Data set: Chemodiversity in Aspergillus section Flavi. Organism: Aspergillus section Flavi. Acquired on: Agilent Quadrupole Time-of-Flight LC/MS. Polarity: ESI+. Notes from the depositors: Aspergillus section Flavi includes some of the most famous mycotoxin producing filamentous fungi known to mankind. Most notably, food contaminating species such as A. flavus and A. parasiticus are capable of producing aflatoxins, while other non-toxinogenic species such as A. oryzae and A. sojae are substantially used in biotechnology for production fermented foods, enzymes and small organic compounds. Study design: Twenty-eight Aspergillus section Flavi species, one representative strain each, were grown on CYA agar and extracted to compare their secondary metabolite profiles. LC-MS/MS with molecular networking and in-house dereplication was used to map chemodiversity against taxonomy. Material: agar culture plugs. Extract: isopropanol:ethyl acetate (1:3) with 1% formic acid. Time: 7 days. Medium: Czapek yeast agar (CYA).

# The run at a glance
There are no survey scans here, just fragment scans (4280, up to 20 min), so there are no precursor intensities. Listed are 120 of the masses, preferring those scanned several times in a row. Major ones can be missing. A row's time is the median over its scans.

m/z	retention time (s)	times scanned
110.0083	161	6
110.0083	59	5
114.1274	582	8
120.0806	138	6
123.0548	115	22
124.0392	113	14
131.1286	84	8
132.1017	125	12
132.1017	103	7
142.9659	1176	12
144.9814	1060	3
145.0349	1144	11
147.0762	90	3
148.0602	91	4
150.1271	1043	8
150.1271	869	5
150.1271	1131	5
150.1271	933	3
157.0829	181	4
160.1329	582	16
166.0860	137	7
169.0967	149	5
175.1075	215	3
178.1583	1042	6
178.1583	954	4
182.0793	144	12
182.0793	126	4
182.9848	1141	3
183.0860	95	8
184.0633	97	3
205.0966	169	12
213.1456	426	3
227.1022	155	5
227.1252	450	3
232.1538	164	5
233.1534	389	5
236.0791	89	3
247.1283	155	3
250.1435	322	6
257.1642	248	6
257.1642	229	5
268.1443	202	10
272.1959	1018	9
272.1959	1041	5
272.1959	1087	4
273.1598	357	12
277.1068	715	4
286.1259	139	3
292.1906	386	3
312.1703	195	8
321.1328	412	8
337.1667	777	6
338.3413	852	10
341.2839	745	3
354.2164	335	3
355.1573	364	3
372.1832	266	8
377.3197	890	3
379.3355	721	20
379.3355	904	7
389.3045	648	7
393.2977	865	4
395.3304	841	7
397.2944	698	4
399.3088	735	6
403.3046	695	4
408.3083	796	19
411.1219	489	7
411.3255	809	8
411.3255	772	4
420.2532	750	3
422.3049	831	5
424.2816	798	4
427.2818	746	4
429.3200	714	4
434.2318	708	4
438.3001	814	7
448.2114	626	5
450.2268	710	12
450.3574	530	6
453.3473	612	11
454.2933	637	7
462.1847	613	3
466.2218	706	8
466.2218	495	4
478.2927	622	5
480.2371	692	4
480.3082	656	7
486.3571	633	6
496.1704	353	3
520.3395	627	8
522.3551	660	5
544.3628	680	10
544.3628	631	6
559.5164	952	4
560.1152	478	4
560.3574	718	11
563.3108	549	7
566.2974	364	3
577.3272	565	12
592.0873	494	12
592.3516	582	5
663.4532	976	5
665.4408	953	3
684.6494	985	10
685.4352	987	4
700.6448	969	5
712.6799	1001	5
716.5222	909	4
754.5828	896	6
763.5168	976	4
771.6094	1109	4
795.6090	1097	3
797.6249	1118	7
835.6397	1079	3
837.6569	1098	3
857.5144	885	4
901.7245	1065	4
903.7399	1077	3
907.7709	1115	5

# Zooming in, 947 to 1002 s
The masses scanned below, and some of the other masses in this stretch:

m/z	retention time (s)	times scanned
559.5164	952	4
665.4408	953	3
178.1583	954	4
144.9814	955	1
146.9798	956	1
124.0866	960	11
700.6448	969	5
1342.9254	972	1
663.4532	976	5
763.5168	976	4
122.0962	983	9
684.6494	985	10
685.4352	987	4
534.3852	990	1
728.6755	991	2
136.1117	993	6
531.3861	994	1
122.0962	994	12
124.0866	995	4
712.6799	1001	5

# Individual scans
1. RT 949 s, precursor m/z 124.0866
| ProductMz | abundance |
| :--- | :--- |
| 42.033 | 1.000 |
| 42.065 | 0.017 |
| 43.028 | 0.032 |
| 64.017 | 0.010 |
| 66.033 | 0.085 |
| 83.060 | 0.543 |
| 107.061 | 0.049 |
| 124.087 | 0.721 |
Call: Ion formula C6H10N3+; adduct and structure open.
Fragment ions:
m/z 42.033 C2H4N+ (loss of C4H6N2)
m/z 66.033 C4H4N+ (loss of C2H6N2)
m/z 83.060 C4H7N2+ (loss of C2H3N)
m/z 107.061 C6H7N2+ (loss of NH3)
m/z 124.087 C6H10N3+ (precursor)

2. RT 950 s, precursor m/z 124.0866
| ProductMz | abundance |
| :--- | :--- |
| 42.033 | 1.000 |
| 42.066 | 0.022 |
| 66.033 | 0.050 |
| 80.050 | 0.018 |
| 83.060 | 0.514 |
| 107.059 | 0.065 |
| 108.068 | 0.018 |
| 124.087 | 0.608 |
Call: Ion formula C6H10N3+; adduct and structure open.
Fragment ions:
m/z 42.033 C2H4N+ (loss of C4H6N2)
m/z 83.060 C4H7N2+ (loss of C2H3N)
m/z 124.087 C6H10N3+ (precursor)

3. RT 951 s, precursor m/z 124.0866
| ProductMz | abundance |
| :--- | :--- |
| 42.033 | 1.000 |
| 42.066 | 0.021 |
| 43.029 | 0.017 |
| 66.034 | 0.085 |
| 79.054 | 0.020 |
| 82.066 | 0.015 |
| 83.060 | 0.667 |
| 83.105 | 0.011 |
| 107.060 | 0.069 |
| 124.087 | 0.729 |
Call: Ion formula C6H10N3+; adduct and structure open.
Fragment ions:
m/z 42.033 C2H4N+ (loss of C4H6N2)
m/z 66.034 C4H4N+ (loss of C2H6N2)
m/z 83.060 C4H7N2+ (loss of C2H3N)
m/z 107.060 C6H7N2+ (loss of NH3)
m/z 124.087 C6H10N3+ (precursor)

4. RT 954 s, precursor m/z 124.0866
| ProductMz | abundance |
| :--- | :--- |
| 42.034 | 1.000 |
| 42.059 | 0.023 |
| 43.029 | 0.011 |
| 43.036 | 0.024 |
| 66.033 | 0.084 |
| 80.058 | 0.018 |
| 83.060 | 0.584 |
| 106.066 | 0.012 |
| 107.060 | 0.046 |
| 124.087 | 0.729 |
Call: Ion formula C6H10N3+; adduct and structure open.
Fragment ions:
m/z 42.034 C2H4N+ (loss of C4H6N2)
m/z 66.033 C4H4N+ (loss of C2H6N2)
m/z 83.060 C4H7N2+ (loss of C2H3N)
m/z 107.060 C6H7N2+ (loss of NH3)
m/z 124.087 C6H10N3+ (precursor)

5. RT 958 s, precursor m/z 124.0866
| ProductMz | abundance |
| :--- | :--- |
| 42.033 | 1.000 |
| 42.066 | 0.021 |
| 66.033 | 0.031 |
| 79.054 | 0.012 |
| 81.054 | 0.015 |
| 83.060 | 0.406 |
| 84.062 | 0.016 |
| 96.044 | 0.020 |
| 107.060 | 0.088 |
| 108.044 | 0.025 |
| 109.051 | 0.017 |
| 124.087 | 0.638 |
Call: Ion formula C6H10N3+; adduct and structure open.
Fragment ions:
m/z 42.033 C2H4N+ (loss of C4H6N2)
m/z 83.060 C4H7N2+ (loss of C2H3N)
m/z 107.060 C6H7N2+ (loss of NH3)
m/z 124.087 C6H10N3+ (precursor)

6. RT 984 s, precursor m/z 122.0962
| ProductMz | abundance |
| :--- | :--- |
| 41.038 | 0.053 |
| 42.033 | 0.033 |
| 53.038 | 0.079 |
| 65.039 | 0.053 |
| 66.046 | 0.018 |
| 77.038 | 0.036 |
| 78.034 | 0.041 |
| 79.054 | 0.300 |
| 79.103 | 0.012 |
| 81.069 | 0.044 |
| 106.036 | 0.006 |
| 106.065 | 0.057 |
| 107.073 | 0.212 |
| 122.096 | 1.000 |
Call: Likely formula C8H11N ([M+H]+, ion C8H12N+). Likely class: Pyridines and derivatives.
Fragment ions:
m/z 41.038 C3H5+ (loss of C5H7N)
m/z 53.038 C4H5+ (loss of C4H7N)
m/z 65.039 C5H5+ (loss of C3H7N)
m/z 77.038 C6H5+ (loss of C2H7N)
m/z 78.034 C5H4N+ (loss of C3H8)
m/z 79.054 C6H7+ (loss of C2H5N)
m/z 81.069 C6H9+ (loss of C2H3N)
m/z 106.065 C7H8N+ (loss of CH4)
m/z 107.073 C7H9N+•
m/z 122.096 C8H12N+ (precursor)
Chance of each structure for C8H11N [M+H]+:
2,4,6-Trimethylpyridine, Cc1cc(C)nc(C)c1, p=48%
2,3,6-trimethylpyridine, Cc1ccc(C)c(C)n1, p=6%
something else, p=46%

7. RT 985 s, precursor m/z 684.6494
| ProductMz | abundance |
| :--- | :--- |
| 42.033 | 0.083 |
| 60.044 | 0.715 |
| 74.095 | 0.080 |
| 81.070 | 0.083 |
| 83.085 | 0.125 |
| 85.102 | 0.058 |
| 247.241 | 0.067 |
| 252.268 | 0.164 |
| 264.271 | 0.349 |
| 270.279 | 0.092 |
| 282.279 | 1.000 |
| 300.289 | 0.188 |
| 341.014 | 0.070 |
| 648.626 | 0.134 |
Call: Likely formula C42H85NO5 ([M+H]+, ion C42H86NO5+). Likely class: Sphingolipids.
Fragment ions:
m/z 42.033 C2H4N+
m/z 60.044 C2H6NO+
m/z 81.070 C6H9+
m/z 83.085 C6H11+
m/z 85.102 C6H13+
m/z 247.241 C18H31+
m/z 252.268 C17H34N+
m/z 270.279 C17H36NO+
m/z 282.279 C18H36NO+
m/z 300.289 C18H38NO2+
m/z 648.626 C42H82NO3+ (loss of 2 H2O)

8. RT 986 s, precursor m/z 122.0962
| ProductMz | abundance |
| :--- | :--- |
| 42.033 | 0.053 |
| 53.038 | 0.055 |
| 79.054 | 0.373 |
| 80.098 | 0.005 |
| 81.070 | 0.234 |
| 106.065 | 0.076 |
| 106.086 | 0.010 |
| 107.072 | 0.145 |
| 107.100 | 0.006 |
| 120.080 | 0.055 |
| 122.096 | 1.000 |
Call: Ion formula C8H12N+; adduct and structure open. Likely class: Pyridines and derivatives.
Fragment ions:
m/z 53.038 C4H5+ (loss of C4H7N)
m/z 79.054 C6H7+ (loss of C2H5N)
m/z 81.070 C6H9+ (loss of C2H3N)
m/z 106.065 C7H8N+ (loss of CH4)
m/z 107.072 C7H9N+•
m/z 122.096 C8H12N+ (precursor)

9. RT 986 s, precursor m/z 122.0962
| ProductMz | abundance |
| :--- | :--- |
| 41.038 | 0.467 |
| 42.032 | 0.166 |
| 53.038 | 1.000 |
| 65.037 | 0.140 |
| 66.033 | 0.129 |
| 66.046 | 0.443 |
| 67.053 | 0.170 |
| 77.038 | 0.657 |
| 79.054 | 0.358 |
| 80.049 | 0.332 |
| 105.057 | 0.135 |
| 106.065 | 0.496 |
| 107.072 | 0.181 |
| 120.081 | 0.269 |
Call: Ion formula C8H12N+; adduct and structure open. Likely class: Pyridines and derivatives.
Fragment ions:
m/z 41.038 C3H5+ (loss of C5H7N)
m/z 53.038 C4H5+ (loss of C4H7N)
m/z 67.053 C5H7+ (loss of C3H5N)
m/z 77.038 C6H5+ (loss of C2H7N)
m/z 79.054 C6H7+ (loss of C2H5N)
m/z 80.049 C5H6N+ (loss of C3H6)
m/z 106.065 C7H8N+ (loss of CH4)

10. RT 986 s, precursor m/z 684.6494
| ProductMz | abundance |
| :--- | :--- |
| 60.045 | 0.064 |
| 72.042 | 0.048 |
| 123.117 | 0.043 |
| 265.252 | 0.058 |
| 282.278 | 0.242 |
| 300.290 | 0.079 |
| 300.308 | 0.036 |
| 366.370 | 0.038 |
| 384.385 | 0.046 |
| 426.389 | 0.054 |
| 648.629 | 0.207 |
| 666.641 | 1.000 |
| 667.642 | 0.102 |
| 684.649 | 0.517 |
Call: Ion formula C42H86NO5+; adduct and structure open. Likely class: Sphingolipids.
Fragment ions:
m/z 60.045 C2H6NO+
m/z 123.117 C9H15+
m/z 265.252 C18H33O+
m/z 282.278 C18H36NO+
m/z 300.290 C18H38NO2+
m/z 648.629 C42H82NO3+ (loss of 2 H2O)
m/z 666.641 C42H84NO4+ (loss of H2O)
m/z 684.649 C42H86NO5+ (precursor)

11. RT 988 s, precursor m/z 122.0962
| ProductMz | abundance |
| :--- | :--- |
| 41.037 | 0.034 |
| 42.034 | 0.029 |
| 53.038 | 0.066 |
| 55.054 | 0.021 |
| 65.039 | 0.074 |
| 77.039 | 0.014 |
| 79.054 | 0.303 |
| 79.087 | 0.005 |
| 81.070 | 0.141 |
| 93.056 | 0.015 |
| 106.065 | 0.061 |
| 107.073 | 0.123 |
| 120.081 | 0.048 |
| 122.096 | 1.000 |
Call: Ion formula C8H12N+; adduct and structure open. Likely class: Pyridines and derivatives.
Fragment ions:
m/z 42.034 C2H4N+ (loss of C6H8)
m/z 53.038 C4H5+ (loss of C4H7N)
m/z 55.054 C4H7+ (loss of C4H5N)
m/z 65.039 C5H5+ (loss of C3H7N)
m/z 77.039 C6H5+ (loss of C2H7N)
m/z 79.054 C6H7+ (loss of C2H5N)
m/z 81.070 C6H9+ (loss of C2H3N)
m/z 106.065 C7H8N+ (loss of CH4)
m/z 107.073 C7H9N+•
m/z 122.096 C8H12N+ (precursor)

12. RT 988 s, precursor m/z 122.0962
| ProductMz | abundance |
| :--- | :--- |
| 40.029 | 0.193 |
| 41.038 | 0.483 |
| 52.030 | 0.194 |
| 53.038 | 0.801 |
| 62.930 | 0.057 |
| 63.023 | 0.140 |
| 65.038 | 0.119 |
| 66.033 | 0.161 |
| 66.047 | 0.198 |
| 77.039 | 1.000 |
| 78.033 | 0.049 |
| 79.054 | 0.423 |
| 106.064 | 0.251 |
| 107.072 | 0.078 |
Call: Ion formula C8H12N+; adduct and structure open. Likely class: Pyridines and derivatives.
Fragment ions:
m/z 41.038 C3H5+ (loss of C5H7N)
m/z 53.038 C4H5+ (loss of C4H7N)
m/z 63.023 C5H3+ (loss of C3H9N)
m/z 65.038 C5H5+ (loss of C3H7N)
m/z 66.033 C4H4N+ (loss of C4H8)
m/z 77.039 C6H5+ (loss of C2H7N)
m/z 78.033 C5H4N+ (loss of C3H8)
m/z 79.054 C6H7+ (loss of C2H5N)
m/z 106.064 C7H8N+ (loss of CH4)

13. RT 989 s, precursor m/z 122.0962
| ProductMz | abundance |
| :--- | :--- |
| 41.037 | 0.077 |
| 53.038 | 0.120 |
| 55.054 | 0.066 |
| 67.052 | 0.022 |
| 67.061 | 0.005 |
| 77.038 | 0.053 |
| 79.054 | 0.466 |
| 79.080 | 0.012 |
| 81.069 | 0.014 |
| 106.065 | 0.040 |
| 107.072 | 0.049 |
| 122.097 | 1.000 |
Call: Likely formula C8H11N ([M+H]+, ion C8H12N+). Likely class: Pyridines and derivatives.
Fragment ions:
m/z 53.038 C4H5+ (loss of C4H7N)
m/z 55.054 C4H7+ (loss of C4H5N)
m/z 77.038 C6H5+ (loss of C2H7N)
m/z 79.054 C6H7+ (loss of C2H5N)
m/z 106.065 C7H8N+ (loss of CH4)
m/z 107.072 C7H9N+•
m/z 122.097 C8H12N+ (precursor)
Chance of each structure for C8H11N [M+H]+:
2,4,6-Trimethylpyridine, Cc1cc(C)nc(C)c1, p=48%
2,3,6-trimethylpyridine, Cc1ccc(C)c(C)n1, p=6%
something else, p=46%

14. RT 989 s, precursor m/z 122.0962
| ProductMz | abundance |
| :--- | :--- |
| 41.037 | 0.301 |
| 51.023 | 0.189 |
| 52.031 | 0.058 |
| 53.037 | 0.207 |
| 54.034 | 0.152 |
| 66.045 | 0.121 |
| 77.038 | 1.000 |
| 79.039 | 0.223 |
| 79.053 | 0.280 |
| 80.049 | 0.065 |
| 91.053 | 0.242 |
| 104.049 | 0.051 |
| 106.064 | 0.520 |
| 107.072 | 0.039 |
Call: Likely formula C8H11N ([M+H]+, ion C8H12N+). Likely class: Pyridines and derivatives.
Fragment ions:
m/z 51.023 C4H3+ (loss of C4H9N)
m/z 54.034 C3H4N+ (loss of C5H8)
m/z 77.038 C6H5+ (loss of C2H7N)
m/z 79.053 C6H7+ (loss of C2H5N)
m/z 80.049 C5H6N+ (loss of C3H6)
m/z 91.053 C7H7+ (loss of CH5N)
m/z 106.064 C7H8N+ (loss of CH4)
Chance of each structure for C8H11N [M+H]+:
2,4,6-Trimethylpyridine, Cc1cc(C)nc(C)c1, p=28%
2,3,6-trimethylpyridine, Cc1ccc(C)c(C)n1, p=6%
2,3,5-Trimethylpyridine, Cc1cnc(C)c(C)c1, p=4%
something else, p=62%

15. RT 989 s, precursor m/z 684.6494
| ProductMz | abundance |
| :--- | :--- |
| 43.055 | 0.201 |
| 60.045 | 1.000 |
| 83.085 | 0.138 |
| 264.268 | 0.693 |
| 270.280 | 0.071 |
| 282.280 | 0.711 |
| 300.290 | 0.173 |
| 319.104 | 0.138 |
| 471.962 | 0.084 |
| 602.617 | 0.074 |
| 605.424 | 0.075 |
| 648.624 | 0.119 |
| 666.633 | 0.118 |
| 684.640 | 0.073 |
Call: Likely formula C42H85NO5 ([M+H]+, ion C42H86NO5+). Likely class: Sphingolipids.
Fragment ions:
m/z 43.055 C3H7+
m/z 60.045 C2H6NO+
m/z 83.085 C6H11+
m/z 264.268 C18H34N+
m/z 270.280 C17H36NO+
m/z 282.280 C18H36NO+
m/z 300.290 C18H38NO2+

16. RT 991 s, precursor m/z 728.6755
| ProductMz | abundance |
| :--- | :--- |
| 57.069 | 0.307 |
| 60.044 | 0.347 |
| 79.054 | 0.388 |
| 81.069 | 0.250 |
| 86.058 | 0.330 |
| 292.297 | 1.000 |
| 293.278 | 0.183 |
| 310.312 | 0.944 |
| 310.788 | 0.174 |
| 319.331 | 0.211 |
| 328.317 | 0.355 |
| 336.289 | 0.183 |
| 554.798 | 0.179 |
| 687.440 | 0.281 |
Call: Tentative composition C44H90NO6+.

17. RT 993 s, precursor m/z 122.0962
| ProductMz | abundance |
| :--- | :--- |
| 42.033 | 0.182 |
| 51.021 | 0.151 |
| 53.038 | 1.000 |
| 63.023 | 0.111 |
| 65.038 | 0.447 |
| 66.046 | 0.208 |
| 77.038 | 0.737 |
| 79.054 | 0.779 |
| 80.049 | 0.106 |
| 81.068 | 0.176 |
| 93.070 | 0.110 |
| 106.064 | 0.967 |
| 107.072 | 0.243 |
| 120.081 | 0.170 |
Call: Ion formula C8H12N+; adduct and structure open. Likely class: Pyridines and derivatives.
Fragment ions:
m/z 53.038 C4H5+ (loss of C4H7N)
m/z 63.023 C5H3+ (loss of C3H9N)
m/z 65.038 C5H5+ (loss of C3H7N)
m/z 77.038 C6H5+ (loss of C2H7N)
m/z 79.054 C6H7+ (loss of C2H5N)
m/z 80.049 C5H6N+ (loss of C3H6)
m/z 93.070 C7H9+ (loss of CH3N)
m/z 106.064 C7H8N+ (loss of CH4)
m/z 107.072 C7H9N+•

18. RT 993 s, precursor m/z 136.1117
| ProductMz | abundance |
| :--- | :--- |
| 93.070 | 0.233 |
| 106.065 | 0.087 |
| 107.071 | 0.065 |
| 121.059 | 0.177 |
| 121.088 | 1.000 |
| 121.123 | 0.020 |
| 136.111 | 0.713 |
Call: Ion formula C9H14N+; adduct and structure open.
Fragment ions:
m/z 93.070 C7H9+ (loss of C2H5N)
m/z 106.065 C7H8N+ (loss of C2H6)
m/z 121.088 C8H11N+•
m/z 136.111 C9H14N+ (precursor)

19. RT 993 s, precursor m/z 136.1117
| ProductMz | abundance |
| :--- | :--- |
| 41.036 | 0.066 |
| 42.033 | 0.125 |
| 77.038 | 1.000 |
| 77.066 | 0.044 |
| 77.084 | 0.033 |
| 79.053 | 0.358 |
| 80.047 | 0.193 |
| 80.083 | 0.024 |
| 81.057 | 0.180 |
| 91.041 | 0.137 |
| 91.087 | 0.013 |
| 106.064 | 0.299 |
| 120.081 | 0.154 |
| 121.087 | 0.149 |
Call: Ion formula C9H14N+; adduct and structure open.
Fragment ions:
m/z 42.033 C2H4N+ (loss of C7H10)
m/z 77.038 C6H5+ (loss of C3H9N)
m/z 79.053 C6H7+ (loss of C3H7N)
m/z 120.081 C8H10N+ (loss of CH4)

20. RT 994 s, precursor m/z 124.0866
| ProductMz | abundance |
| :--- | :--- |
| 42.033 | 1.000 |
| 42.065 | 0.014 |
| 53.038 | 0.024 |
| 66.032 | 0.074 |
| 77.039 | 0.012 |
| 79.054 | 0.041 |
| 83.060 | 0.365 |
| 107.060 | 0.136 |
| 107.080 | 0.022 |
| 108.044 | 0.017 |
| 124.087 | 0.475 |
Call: Ion formula C6H10N3+; adduct and structure open.
Fragment ions:
m/z 42.033 C2H4N+ (loss of C4H6N2)
m/z 83.060 C4H7N2+ (loss of C2H3N)
m/z 107.060 C6H7N2+ (loss of NH3)
m/z 124.087 C6H10N3+ (precursor)

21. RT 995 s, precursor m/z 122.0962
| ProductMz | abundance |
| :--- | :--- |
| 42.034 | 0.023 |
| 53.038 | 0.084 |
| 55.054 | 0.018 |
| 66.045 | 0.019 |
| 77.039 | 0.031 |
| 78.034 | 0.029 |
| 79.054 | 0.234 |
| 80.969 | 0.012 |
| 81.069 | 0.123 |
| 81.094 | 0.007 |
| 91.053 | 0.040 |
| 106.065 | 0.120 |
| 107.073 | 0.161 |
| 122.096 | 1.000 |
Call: Ion formula C8H12N+; adduct and structure open. Likely class: Pyridines and derivatives.
Fragment ions:
m/z 42.034 C2H4N+ (loss of C6H8)
m/z 53.038 C4H5+ (loss of C4H7N)
m/z 55.054 C4H7+ (loss of C4H5N)
m/z 77.039 C6H5+ (loss of C2H7N)
m/z 78.034 C5H4N+ (loss of C3H8)
m/z 79.054 C6H7+ (loss of C2H5N)
m/z 81.069 C6H9+ (loss of C2H3N)
m/z 106.065 C7H8N+ (loss of CH4)
m/z 107.073 C7H9N+•
m/z 122.096 C8H12N+ (precursor)

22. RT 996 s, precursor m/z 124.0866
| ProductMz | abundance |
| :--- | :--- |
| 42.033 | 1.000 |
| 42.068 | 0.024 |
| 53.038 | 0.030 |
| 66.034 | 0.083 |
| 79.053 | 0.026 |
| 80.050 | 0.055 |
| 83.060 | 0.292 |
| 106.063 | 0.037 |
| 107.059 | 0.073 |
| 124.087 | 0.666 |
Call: Ion formula C6H10N3+; adduct and structure open.
Fragment ions:
m/z 42.033 C2H4N+ (loss of C4H6N2)
m/z 66.034 C4H4N+ (loss of C2H6N2)
m/z 80.050 C5H6N+ (loss of CH4N2)
m/z 83.060 C4H7N2+ (loss of C2H3N)
m/z 124.087 C6H10N3+ (precursor)

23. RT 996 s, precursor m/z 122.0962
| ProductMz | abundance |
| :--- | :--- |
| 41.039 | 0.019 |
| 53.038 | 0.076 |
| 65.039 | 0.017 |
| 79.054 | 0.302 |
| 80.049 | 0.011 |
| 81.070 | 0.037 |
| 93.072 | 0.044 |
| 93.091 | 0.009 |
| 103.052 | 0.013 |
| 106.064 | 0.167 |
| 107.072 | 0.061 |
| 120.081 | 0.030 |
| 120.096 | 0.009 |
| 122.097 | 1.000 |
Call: Likely formula C8H11N ([M+H]+, ion C8H12N+). Likely class: Pyridines and derivatives.
Fragment ions:
m/z 41.039 C3H5+ (loss of C5H7N)
m/z 53.038 C4H5+ (loss of C4H7N)
m/z 65.039 C5H5+ (loss of C3H7N)
m/z 79.054 C6H7+ (loss of C2H5N)
m/z 81.070 C6H9+ (loss of C2H3N)
m/z 106.064 C7H8N+ (loss of CH4)
m/z 107.072 C7H9N+•
m/z 122.097 C8H12N+ (precursor)
Chance of each structure for C8H11N [M+H]+:
2,4,6-Trimethylpyridine, Cc1cc(C)nc(C)c1, p=48%
2,3,6-trimethylpyridine, Cc1ccc(C)c(C)n1, p=6%
something else, p=46%

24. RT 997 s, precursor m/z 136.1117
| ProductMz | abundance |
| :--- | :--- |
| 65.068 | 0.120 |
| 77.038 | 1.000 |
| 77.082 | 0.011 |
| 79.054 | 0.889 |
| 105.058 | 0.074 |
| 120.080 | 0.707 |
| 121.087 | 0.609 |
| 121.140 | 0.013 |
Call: Ion formula C9H14N+; adduct and structure open.
Fragment ions:
m/z 77.038 C6H5+ (loss of C3H9N)
m/z 79.054 C6H7+ (loss of C3H7N)
m/z 120.080 C8H10N+ (loss of CH4)
m/z 121.087 C8H11N+•

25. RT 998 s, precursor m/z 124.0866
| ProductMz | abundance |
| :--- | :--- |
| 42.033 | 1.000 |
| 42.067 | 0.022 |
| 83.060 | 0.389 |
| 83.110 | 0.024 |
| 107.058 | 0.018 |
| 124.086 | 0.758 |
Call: Ion formula C6H10N3+; adduct and structure open.
Fragment ions:
m/z 42.033 C2H4N+ (loss of C4H6N2)
m/z 83.060 C4H7N2+ (loss of C2H3N)
m/z 124.086 C6H10N3+ (precursor)

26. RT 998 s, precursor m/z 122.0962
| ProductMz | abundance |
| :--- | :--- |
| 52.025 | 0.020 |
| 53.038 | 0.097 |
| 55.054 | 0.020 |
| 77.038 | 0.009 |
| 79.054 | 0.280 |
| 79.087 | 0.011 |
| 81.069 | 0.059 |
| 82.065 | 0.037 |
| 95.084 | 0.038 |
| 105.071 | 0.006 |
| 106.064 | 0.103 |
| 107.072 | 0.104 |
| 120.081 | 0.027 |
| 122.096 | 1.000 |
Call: Likely formula C8H11N ([M+H]+, ion C8H12N+). Likely class: Pyridines and derivatives.
Fragment ions:
m/z 53.038 C4H5+ (loss of C4H7N)
m/z 55.054 C4H7+ (loss of C4H5N)
m/z 79.054 C6H7+ (loss of C2H5N)
m/z 81.069 C6H9+ (loss of C2H3N)
m/z 82.065 C5H8N+ (loss of C3H4)
m/z 106.064 C7H8N+ (loss of CH4)
m/z 107.072 C7H9N+•
m/z 122.096 C8H12N+ (precursor)
Chance of each structure for C8H11N [M+H]+:
2,4,6-Trimethylpyridine, Cc1cc(C)nc(C)c1, p=48%
2,3,6-trimethylpyridine, Cc1ccc(C)c(C)n1, p=6%
something else, p=46%

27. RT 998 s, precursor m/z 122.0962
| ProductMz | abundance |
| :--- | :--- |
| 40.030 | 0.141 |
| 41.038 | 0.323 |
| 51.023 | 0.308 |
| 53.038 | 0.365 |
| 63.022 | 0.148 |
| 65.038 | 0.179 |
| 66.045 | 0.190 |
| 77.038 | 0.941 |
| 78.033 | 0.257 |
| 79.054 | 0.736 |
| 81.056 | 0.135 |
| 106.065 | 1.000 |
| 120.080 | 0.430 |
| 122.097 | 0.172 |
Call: Likely formula C8H11N ([M+H]+, ion C8H12N+). Likely class: Pyridines and derivatives.
Fragment ions:
m/z 41.038 C3H5+ (loss of C5H7N)
m/z 51.023 C4H3+ (loss of C4H9N)
m/z 53.038 C4H5+ (loss of C4H7N)
m/z 63.022 C5H3+ (loss of C3H9N)
m/z 65.038 C5H5+ (loss of C3H7N)
m/z 77.038 C6H5+ (loss of C2H7N)
m/z 78.033 C5H4N+ (loss of C3H8)
m/z 79.054 C6H7+ (loss of C2H5N)
m/z 106.065 C7H8N+ (loss of CH4)
m/z 122.097 C8H12N+ (precursor)
Chance of each structure for C8H11N [M+H]+:
2,4,6-Trimethylpyridine, Cc1cc(C)nc(C)c1, p=28%
2,3,6-trimethylpyridine, Cc1ccc(C)c(C)n1, p=6%
2,3,5-Trimethylpyridine, Cc1cnc(C)c(C)c1, p=4%
something else, p=62%

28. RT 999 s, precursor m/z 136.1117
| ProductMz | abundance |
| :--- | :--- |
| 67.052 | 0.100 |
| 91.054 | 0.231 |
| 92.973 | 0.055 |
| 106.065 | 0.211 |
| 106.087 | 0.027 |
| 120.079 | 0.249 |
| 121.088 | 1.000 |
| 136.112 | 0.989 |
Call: Ion formula C9H14N+; adduct and structure open.
Fragment ions:
m/z 91.054 C7H7+ (loss of C2H7N)
m/z 106.065 C7H8N+ (loss of C2H6)
m/z 121.088 C8H11N+•
m/z 136.112 C9H14N+ (precursor)

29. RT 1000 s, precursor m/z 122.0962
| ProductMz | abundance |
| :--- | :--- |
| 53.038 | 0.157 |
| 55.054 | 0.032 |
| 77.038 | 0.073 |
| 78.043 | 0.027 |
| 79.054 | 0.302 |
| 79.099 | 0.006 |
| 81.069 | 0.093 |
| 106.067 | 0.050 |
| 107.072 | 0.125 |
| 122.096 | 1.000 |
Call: Ion formula C8H12N+; adduct and structure open. Likely class: Pyridines and derivatives.
Fragment ions:
m/z 53.038 C4H5+ (loss of C4H7N)
m/z 55.054 C4H7+ (loss of C4H5N)
m/z 77.038 C6H5+ (loss of C2H7N)
m/z 79.054 C6H7+ (loss of C2H5N)
m/z 81.069 C6H9+ (loss of C2H3N)
m/z 107.072 C7H9N+•
m/z 122.096 C8H12N+ (precursor)

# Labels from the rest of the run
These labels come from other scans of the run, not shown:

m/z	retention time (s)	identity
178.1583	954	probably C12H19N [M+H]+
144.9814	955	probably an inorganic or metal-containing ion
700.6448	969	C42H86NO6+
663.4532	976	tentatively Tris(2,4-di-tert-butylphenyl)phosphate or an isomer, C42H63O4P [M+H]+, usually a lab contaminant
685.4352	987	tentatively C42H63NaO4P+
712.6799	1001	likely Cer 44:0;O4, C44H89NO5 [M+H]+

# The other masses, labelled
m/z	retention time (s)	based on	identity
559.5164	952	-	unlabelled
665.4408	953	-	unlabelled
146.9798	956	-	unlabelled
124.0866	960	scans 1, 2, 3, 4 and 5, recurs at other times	C6H10N3+ (perhaps background, or a peak's tail)
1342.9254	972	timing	probably [2M+NH4]+ of the molecule that gives 663.4532 (tentatively Tris(2,4-di-tert-butylphenyl)phosphate or an isomer), usually a lab contaminant
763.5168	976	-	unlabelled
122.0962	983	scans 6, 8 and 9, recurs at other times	probably C8H11N [M+H]+ (perhaps background, or a peak's tail)
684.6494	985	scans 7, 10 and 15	probably C42H85NO5 [M+H]+
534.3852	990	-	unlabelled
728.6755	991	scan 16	tentatively C44H90NO6+
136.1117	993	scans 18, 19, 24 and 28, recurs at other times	C9H14N+ (perhaps background, or a peak's tail)
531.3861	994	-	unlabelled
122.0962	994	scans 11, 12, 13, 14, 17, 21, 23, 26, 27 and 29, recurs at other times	probably C8H11N [M+H]+ (perhaps background, or a peak's tail)
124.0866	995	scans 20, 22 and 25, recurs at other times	C6H10N3+ (perhaps background, or a peak's tail)

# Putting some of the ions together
- At 976 s, 2 masses probably come from one molecule, tentatively Tris(2,4-di-tert-butylphenyl)phosphate or an isomer (C42H63O4P), usually a lab contaminant: 663.4532 [M+H]+ and 1342.9254 [2M+NH4]+.